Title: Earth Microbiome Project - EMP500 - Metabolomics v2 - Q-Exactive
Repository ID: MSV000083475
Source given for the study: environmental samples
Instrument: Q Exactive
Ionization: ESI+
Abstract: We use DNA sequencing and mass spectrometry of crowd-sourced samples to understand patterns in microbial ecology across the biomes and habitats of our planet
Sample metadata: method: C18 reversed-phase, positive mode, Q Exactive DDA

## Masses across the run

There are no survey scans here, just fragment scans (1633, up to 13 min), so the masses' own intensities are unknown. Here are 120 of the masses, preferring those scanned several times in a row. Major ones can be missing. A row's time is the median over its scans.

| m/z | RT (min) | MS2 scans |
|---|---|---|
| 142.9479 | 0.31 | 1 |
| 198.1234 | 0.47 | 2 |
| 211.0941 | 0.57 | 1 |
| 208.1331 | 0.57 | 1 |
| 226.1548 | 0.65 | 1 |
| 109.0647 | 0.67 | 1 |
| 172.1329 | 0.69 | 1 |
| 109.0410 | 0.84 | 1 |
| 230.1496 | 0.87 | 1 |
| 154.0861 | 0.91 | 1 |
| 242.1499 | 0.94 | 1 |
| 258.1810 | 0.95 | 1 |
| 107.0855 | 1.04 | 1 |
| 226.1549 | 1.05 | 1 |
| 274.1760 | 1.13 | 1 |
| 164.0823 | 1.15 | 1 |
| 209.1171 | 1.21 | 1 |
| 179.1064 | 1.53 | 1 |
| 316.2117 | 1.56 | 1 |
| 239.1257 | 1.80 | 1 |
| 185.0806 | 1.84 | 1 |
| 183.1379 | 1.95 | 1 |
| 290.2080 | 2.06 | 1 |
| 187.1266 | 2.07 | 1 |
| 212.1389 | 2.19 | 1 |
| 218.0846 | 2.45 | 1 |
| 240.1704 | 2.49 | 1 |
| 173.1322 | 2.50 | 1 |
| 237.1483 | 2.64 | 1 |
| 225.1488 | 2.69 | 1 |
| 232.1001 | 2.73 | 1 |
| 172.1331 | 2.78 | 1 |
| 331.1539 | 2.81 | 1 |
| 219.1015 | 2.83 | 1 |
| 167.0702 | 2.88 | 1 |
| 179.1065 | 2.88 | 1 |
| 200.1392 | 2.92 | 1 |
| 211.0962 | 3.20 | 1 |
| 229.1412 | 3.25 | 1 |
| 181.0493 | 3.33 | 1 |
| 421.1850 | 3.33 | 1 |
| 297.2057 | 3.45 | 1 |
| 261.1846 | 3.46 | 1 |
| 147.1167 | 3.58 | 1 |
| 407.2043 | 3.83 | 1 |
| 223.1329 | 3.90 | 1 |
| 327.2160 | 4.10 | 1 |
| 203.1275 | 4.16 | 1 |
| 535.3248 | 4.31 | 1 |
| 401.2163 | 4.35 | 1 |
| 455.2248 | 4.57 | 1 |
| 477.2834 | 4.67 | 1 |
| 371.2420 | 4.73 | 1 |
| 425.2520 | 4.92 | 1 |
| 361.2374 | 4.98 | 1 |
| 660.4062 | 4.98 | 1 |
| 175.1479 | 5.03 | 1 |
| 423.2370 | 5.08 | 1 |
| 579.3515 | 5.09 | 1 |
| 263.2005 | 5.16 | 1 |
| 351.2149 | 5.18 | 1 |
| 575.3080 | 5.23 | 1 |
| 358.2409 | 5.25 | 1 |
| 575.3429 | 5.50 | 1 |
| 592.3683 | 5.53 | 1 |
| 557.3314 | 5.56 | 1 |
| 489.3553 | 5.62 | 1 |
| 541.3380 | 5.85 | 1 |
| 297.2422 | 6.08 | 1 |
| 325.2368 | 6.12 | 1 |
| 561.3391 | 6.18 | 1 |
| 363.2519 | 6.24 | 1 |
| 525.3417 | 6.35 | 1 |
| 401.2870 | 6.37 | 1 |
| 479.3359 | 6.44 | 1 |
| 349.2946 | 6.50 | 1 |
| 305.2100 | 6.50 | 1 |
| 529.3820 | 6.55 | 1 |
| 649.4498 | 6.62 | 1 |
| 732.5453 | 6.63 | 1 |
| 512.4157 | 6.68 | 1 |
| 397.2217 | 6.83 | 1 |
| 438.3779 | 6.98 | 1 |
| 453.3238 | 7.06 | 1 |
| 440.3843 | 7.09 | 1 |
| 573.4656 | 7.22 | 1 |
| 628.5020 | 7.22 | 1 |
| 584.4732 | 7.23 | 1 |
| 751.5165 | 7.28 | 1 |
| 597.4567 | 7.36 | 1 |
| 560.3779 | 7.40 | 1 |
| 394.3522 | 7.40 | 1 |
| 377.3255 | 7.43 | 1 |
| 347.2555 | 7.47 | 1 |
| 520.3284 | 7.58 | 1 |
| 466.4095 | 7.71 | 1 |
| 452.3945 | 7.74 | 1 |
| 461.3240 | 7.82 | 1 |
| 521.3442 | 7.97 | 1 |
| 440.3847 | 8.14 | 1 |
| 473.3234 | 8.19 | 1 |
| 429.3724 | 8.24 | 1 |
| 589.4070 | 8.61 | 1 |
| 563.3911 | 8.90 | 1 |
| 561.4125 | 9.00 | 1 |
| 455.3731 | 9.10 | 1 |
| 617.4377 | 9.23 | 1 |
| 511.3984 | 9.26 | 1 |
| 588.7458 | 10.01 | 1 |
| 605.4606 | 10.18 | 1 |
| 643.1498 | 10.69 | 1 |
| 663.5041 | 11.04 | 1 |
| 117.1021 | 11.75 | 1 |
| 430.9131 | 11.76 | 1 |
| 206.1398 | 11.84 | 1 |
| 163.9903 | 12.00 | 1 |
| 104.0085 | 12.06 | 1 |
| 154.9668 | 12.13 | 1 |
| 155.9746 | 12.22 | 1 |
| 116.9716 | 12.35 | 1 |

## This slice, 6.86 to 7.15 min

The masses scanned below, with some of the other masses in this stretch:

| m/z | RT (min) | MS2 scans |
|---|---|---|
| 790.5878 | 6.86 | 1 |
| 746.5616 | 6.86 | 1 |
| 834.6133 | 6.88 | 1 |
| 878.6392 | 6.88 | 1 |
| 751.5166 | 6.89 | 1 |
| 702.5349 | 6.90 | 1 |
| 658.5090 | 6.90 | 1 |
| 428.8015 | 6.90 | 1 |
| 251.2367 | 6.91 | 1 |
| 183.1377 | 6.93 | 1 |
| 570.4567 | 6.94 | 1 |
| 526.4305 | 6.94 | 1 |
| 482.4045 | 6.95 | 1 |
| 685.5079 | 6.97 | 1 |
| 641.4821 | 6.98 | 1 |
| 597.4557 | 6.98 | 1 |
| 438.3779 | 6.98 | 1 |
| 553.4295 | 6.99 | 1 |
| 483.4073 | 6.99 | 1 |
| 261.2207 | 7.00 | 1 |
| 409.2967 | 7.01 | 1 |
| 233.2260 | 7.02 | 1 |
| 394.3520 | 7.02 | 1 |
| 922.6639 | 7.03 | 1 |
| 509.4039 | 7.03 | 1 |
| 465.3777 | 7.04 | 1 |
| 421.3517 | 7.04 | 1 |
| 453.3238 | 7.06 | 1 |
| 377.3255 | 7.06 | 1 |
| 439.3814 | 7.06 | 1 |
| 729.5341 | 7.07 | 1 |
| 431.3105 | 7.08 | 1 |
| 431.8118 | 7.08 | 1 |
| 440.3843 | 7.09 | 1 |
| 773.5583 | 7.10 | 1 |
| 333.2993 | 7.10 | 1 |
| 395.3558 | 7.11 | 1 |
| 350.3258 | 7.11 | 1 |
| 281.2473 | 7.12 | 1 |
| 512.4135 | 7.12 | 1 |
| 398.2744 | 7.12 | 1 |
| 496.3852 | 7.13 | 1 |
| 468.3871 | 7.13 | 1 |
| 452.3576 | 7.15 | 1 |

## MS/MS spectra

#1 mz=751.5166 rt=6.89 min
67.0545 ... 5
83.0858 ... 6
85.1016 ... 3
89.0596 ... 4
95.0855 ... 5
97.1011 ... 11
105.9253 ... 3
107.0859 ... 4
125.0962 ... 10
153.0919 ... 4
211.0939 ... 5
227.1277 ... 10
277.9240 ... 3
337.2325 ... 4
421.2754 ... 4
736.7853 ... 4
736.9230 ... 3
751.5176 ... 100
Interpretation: Ion C37H76NaO13+, likely [M+Na]+ of C37H76O13; structure open. Likely class: Organooxygen compounds. This ion alone may not settle the call.

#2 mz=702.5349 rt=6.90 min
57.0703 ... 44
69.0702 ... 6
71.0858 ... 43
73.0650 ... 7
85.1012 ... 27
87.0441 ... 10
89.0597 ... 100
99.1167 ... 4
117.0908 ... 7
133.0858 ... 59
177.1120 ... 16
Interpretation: Ion C35H76NO12+, likely [M+NH4]+ of C35H72O12; structure open. Likely class: Organooxygen compounds.

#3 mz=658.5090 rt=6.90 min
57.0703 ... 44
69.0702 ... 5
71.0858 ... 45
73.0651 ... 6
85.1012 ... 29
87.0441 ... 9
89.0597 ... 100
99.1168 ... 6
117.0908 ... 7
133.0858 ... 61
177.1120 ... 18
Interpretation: [M+NH4]+ of C33H68O11; a weak lead is C13-Alcohol-10-ethoxylate, CCCCCCCCCCCCCOCCOCCOCCOCCOCCOCCOCCOCCOCCOCCO or something close to it. Likely class: Organooxygen compounds.
Candidates for C33H68O11 [M+NH4]+, with the chance of each: 38% C13-Alcohol-10-ethoxylate, CCCCCCCCCCCCCOCCOCCOCCOCCOCCOCCOCCOCCOCCOCCO | 4% CC(C)CCCCCCCCCCOCCOCCOCCOCCOCCOCCOCCOCCOCCOCCO | 58% not listed

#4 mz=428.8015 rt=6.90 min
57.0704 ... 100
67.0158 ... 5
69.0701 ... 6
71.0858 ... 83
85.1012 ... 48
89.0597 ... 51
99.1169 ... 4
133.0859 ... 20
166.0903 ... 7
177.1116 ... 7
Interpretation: Low-mass fragments fit 133.0859 C6H13O3+, 89.0597 C4H9O2+, 85.1012 C6H13+, 71.0858 C5H11+, 69.0701 C5H9+. No confident formula. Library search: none.

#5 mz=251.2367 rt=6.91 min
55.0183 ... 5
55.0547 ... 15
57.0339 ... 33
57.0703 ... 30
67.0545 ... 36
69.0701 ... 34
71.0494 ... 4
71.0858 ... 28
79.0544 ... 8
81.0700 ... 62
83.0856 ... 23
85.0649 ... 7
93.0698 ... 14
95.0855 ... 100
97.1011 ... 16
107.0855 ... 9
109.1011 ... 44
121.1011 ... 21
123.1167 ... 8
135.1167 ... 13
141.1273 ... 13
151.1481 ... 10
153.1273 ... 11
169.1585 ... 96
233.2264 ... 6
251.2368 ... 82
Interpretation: Composition C17H31O+; not identified further. Likely class: Organooxygen compounds.

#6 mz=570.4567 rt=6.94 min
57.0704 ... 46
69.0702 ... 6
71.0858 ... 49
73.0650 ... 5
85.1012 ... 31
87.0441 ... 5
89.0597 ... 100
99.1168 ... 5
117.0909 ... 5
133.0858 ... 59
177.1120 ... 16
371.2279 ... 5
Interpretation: [M+NH4]+ of C29H60O9; a weak lead is CCCCCCCCCCCCCOCCOCCOCCOCCOCCOCCOCCOCCO or something close to it. Likely class: Organooxygen compounds.
Candidates for C29H60O9 [M+NH4]+, with the chance of each: 41% CCCCCCCCCCCCCOCCOCCOCCOCCOCCOCCOCCOCCO | 10% CC(C)CCCCCCCCCCOCCOCCOCCOCCOCCOCCOCCOCCO | 49% not listed

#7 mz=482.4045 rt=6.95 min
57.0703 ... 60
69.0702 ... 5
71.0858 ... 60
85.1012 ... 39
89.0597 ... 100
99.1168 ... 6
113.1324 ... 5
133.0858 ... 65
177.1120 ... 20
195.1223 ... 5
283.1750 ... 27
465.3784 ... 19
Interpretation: Ion C25H56NO7+, likely [M+NH4]+ of C25H52O7; structure open. Likely class: Organooxygen compounds.

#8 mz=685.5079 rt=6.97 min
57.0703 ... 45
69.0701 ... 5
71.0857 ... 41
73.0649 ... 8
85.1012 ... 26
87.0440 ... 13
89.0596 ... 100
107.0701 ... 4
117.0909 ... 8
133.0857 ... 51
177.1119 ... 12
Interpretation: Appears at about the same time as scan 2, and together they fit one molecule, C35H72O12, as [M+NH4]+ there and [M+H]+ here. So this ion is probably C35H73O12+.

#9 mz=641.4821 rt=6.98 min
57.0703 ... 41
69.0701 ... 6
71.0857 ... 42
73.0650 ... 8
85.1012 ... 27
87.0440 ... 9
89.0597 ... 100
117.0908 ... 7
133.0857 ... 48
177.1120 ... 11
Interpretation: Elutes with scan 3, and together they fit one molecule, C33H68O11, as [M+NH4]+ there and [M+H]+ here. So this ion is probably C33H69O11+.

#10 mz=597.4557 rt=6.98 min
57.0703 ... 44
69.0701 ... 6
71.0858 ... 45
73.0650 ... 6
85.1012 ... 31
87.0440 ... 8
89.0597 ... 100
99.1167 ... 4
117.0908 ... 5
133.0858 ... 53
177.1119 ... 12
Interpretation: Composition C31H65O10+; not identified further. Likely class: Organooxygen compounds.

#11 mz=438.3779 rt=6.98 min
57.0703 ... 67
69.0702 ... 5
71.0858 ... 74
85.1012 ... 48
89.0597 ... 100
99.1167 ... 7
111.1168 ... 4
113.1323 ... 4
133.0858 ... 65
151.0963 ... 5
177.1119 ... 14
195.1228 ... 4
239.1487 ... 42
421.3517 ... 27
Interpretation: Ion C23H52NO6+, likely [M+NH4]+ of C23H48O6; structure open. Likely class: Organooxygen compounds.

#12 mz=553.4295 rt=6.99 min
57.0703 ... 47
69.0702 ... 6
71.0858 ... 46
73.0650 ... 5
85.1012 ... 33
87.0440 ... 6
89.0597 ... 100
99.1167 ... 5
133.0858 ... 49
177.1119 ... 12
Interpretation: Comes out with scan 6, and together they fit one molecule, C29H60O9, as [M+NH4]+ there and [M+H]+ here. The ion is then C29H61O9+.

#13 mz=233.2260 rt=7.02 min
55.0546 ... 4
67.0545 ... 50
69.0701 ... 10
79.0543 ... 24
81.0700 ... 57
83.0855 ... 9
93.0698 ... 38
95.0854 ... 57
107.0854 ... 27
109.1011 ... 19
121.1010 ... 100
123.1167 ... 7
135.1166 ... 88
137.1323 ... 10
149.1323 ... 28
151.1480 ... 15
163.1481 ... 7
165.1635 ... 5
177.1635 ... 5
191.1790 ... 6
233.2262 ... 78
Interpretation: Composition C17H29+; not identified further.

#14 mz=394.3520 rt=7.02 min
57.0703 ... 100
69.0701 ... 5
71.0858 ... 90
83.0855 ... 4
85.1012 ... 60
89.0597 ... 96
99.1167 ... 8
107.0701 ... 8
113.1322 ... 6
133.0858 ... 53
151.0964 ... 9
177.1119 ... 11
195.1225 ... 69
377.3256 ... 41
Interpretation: Ion C21H48NO5+, likely [M+NH4]+ of C21H44O5; structure open. Likely class: Organooxygen compounds.

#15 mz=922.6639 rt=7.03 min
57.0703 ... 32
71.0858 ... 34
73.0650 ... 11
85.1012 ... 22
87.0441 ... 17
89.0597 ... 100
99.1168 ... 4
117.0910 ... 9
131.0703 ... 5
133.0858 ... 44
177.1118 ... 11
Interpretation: [M+NH4]+ of C45H92O17; a weak lead is CCCCCCCCCCCCCOCCOCCOCCOCCOCCOCCOCCOCCOCCOCCOCCOCCOCCOCCOCCOCCO or something close to it.
Candidates for C45H92O17 [M+NH4]+, with the chance of each: 33% CCCCCCCCCCCCCOCCOCCOCCOCCOCCOCCOCCOCCOCCOCCOCCOCCOCCOCCOCCOCCO | 9% CC(C)CCCCCCCCCCOCCOCCOCCOCCOCCOCCOCCOCCOCCOCCOCCOCCOCCOCCOCCOCCO | 58% not listed

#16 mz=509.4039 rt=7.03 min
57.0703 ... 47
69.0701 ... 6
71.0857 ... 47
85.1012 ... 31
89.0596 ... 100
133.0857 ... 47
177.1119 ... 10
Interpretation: Composition C27H57O8+; not identified further. Likely class: Organooxygen compounds.

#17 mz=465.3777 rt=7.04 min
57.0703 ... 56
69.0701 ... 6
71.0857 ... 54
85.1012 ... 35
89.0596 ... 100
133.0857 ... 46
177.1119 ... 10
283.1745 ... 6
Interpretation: Ion C25H53O7+, likely [M+H]+ of C25H52O7; structure open. Likely class: Organooxygen compounds.

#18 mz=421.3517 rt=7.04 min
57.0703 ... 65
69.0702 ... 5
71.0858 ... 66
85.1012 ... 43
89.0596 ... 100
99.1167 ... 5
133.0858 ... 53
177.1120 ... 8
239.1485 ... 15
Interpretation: Comes out with scan 11, and the two masses fit one molecule, C23H48O6, as [M+NH4]+ there and [M+H]+ here. The ion is then C23H49O6+.
Candidates for C23H48O6 [M+H]+, with the chance of each: 48% 2-[2-[2-[2-(2-tridecoxyethoxy)ethoxy]ethoxy]ethoxy]ethanol, CCCCCCCCCCCCCOCCOCCOCCOCCOCCO | 52% not listed

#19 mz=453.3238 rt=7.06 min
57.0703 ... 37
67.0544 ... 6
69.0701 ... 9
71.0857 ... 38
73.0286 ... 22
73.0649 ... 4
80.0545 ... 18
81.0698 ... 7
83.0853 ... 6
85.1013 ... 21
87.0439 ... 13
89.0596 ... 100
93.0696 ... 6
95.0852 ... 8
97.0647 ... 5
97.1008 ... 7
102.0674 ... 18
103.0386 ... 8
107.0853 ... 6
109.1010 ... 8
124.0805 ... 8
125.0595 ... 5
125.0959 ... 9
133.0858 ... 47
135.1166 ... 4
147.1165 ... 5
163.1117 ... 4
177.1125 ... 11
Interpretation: Best ion formula, uncertain: C30H42N2Na+. This ion alone may not settle the call.

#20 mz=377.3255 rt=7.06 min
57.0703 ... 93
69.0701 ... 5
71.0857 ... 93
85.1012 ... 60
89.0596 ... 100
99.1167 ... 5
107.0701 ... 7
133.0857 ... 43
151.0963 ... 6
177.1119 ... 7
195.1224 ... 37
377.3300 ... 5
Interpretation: Comes out with scan 14, and the two masses fit one molecule, C21H44O5, as [M+NH4]+ there and [M+H]+ here. [M+H]+ of C21H44O5; a weak lead is 2-[2-[2-(2-tridecoxyethoxy)ethoxy]ethoxy]ethanol, CCCCCCCCCCCCCOCCOCCOCCOCCO or something close to it. Likely class: Organooxygen compounds.

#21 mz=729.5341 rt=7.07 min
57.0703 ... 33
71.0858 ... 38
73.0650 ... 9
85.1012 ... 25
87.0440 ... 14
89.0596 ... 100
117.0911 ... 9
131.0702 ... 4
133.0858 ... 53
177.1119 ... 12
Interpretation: Composition C37H77O13+; not identified further.

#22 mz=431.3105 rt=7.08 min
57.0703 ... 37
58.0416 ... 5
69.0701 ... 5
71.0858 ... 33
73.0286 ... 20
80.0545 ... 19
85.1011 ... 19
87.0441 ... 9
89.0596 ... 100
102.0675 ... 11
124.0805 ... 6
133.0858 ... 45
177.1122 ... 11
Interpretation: Low-mass fragments fit 133.0858 C6H13O3+, 89.0596 C4H9O2+, 85.1011 C6H13+, 73.0286 C3H5O2+, 71.0858 C5H11+. No confident formula. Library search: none.

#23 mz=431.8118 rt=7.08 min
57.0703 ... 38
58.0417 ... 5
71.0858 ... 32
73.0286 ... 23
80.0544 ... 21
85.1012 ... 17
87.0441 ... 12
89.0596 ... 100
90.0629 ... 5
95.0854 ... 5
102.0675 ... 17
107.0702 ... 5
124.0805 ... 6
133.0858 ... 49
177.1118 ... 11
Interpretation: Low-mass fragments fit 133.0858 C6H13O3+, 89.0596 C4H9O2+, 73.0286 C3H5O2+, 71.0858 C5H11+, 57.0703 C4H9+. No confident formula. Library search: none.

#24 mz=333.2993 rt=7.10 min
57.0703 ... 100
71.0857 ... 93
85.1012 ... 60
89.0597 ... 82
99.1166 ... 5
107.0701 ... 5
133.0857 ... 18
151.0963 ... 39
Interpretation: Composition C19H41O4+; not identified further. Likely class: Organooxygen compounds.

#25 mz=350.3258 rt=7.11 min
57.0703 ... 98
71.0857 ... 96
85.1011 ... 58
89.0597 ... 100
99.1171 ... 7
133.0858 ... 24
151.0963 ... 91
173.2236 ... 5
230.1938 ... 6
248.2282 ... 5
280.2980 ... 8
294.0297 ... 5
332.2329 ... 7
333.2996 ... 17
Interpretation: Neutral losses: NH3 to 333.2996. [M+NH4]+ of C19H40O4; a weak lead is 2-[2-(2-tridecoxyethoxy)ethoxy]ethanol, CCCCCCCCCCCCCOCCOCCOCCO or something close to it. Likely class: Organooxygen compounds.

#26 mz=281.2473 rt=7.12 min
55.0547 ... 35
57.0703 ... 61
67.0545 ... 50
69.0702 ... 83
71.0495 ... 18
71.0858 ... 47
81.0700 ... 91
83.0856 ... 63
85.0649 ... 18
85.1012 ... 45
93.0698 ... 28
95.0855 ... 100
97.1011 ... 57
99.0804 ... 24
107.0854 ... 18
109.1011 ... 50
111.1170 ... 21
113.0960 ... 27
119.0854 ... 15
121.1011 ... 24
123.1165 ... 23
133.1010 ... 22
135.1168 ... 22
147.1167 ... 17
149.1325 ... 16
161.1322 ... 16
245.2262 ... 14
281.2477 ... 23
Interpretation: Composition C18H33O2+; not identified further. Likely class: Fatty Acyls.

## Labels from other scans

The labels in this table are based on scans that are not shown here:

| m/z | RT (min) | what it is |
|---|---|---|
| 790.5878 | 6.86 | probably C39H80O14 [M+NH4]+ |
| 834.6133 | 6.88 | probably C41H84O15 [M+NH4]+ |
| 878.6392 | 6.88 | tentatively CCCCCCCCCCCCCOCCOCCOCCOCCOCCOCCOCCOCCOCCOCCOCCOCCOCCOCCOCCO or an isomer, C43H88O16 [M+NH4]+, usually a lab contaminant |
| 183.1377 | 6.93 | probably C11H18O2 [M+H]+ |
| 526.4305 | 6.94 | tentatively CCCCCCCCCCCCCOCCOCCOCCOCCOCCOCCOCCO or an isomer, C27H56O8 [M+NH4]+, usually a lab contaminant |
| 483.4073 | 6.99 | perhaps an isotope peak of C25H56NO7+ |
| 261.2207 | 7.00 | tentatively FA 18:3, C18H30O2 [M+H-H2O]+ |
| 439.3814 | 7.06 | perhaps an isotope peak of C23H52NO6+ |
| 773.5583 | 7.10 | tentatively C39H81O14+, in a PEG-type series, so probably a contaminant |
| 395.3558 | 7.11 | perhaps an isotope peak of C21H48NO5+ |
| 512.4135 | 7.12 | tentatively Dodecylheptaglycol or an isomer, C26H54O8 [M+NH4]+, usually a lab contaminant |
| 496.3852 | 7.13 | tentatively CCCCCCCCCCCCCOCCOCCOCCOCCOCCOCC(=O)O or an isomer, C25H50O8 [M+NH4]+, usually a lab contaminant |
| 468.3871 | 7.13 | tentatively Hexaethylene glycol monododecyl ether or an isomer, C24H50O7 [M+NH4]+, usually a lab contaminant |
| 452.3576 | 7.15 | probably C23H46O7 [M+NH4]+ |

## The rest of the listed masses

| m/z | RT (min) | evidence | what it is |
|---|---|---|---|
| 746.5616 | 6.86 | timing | probably [M+NH4]+ of the molecule that gives 751.5166 (C37H76O13) |
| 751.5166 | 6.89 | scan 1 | probably C37H76O13 [M+Na]+ |
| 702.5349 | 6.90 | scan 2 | probably C35H72O12 [M+NH4]+ |
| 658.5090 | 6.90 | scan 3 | tentatively C13-Alcohol-10-ethoxylate or an isomer, C33H68O11 [M+NH4]+, usually a lab contaminant |
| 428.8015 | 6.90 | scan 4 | no label |
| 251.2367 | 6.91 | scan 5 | C17H31O+ |
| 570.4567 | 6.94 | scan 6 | tentatively CCCCCCCCCCCCCOCCOCCOCCOCCOCCOCCOCCOCCO or an isomer, C29H60O9 [M+NH4]+, usually a lab contaminant |
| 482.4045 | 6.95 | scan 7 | probably C25H52O7 [M+NH4]+, in a PEG-type series, so probably a contaminant |
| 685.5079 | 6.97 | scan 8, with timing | probably [M+H]+ of the molecule that gives 702.5349 (C35H72O12) |
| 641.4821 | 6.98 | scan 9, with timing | probably [M+H]+ of the molecule that gives 658.5090 (tentatively C13-Alcohol-10-ethoxylate or an isomer), usually a lab contaminant |
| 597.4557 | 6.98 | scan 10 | C31H65O10+, in a PEG-type series, so probably a contaminant |
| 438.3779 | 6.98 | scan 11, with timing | probably [M+NH4]+ of the molecule that gives 421.3517 (C23H48O6), in a PEG-type series, so probably a contaminant |
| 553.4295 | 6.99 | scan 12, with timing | probably [M+H]+ of the molecule that gives 570.4567 (tentatively CCCCCCCCCCCCCOCCOCCOCCOCCOCCOCCOCCOCCO or an isomer), usually a lab contaminant |
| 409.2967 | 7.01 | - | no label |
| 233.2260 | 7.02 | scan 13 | C17H29+ |
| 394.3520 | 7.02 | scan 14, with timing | probably [M+NH4]+ of the molecule that gives 377.3255 (C21H44O5), usually a lab contaminant |
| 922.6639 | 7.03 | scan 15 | tentatively CCCCCCCCCCCCCOCCOCCOCCOCCOCCOCCOCCOCCOCCOCCOCCOCCOCCOCCOCCOCCO or an isomer, C45H92O17 [M+NH4]+, usually a lab contaminant |
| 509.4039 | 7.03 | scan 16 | C27H57O8+, in a PEG-type series, so probably a contaminant |
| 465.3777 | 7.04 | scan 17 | probably C25H52O7 [M+H]+, in a PEG-type series, so probably a contaminant |
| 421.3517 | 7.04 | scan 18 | probably C23H48O6 [M+H]+, in a PEG-type series, so probably a contaminant |
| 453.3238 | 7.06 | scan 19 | tentatively C30H42N2Na+ |
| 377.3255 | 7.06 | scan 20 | tentatively 2-[2-[2-(2-tridecoxyethoxy)ethoxy]ethoxy]ethanol or an isomer, C21H44O5 [M+H]+, usually a lab contaminant |
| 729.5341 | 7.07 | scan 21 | C37H77O13+, in a PEG-type series, so probably a contaminant |
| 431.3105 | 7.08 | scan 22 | no label |
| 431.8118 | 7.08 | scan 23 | no label |
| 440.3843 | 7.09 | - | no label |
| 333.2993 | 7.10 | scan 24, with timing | probably [M+H]+ of the molecule that gives 350.3258 (tentatively 2-[2-(2-tridecoxyethoxy)ethoxy]ethanol or an isomer), usually a lab contaminant |
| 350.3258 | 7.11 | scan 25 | tentatively 2-[2-(2-tridecoxyethoxy)ethoxy]ethanol or an isomer, C19H40O4 [M+NH4]+, usually a lab contaminant |
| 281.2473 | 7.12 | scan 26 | C18H33O2+ |
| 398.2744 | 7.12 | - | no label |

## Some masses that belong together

- At 6.89 min, 2 masses probably come from one molecule, C37H76O13: 751.5166 [M+Na]+ and 746.5616 [M+NH4]+.
- At 6.90 min, 2 masses probably come from one molecule, C35H72O12: 702.5349 [M+NH4]+ and 685.5079 [M+H]+.
- At 6.90 min, 2 masses probably come from one molecule, tentatively C13-Alcohol-10-ethoxylate or an isomer (C33H68O11), usually a lab contaminant: 658.5090 [M+NH4]+ and 641.4821 [M+H]+.
- At 6.94 min, 2 masses probably come from one molecule, tentatively CCCCCCCCCCCCCOCCOCCOCCOCCOCCOCCOCCOCCO or an isomer (C29H60O9), usually a lab contaminant: 570.4567 [M+NH4]+ and 553.4295 [M+H]+.
- At 7.04 min, 2 masses probably come from one molecule, C23H48O6, in a PEG-type series, so probably a contaminant: 421.3517 [M+H]+ and 438.3779 [M+NH4]+.
- At 7.06 min, 2 masses probably come from one molecule, tentatively 2-[2-[2-(2-tridecoxyethoxy)ethoxy]ethoxy]ethanol or an isomer (C21H44O5), usually a lab contaminant: 377.3255 [M+H]+ and 394.3520 [M+NH4]+.
- At 7.11 min, 2 masses probably come from one molecule, tentatively 2-[2-(2-tridecoxyethoxy)ethoxy]ethanol or an isomer (C19H40O4), usually a lab contaminant: 350.3258 [M+NH4]+ and 333.2993 [M+H]+.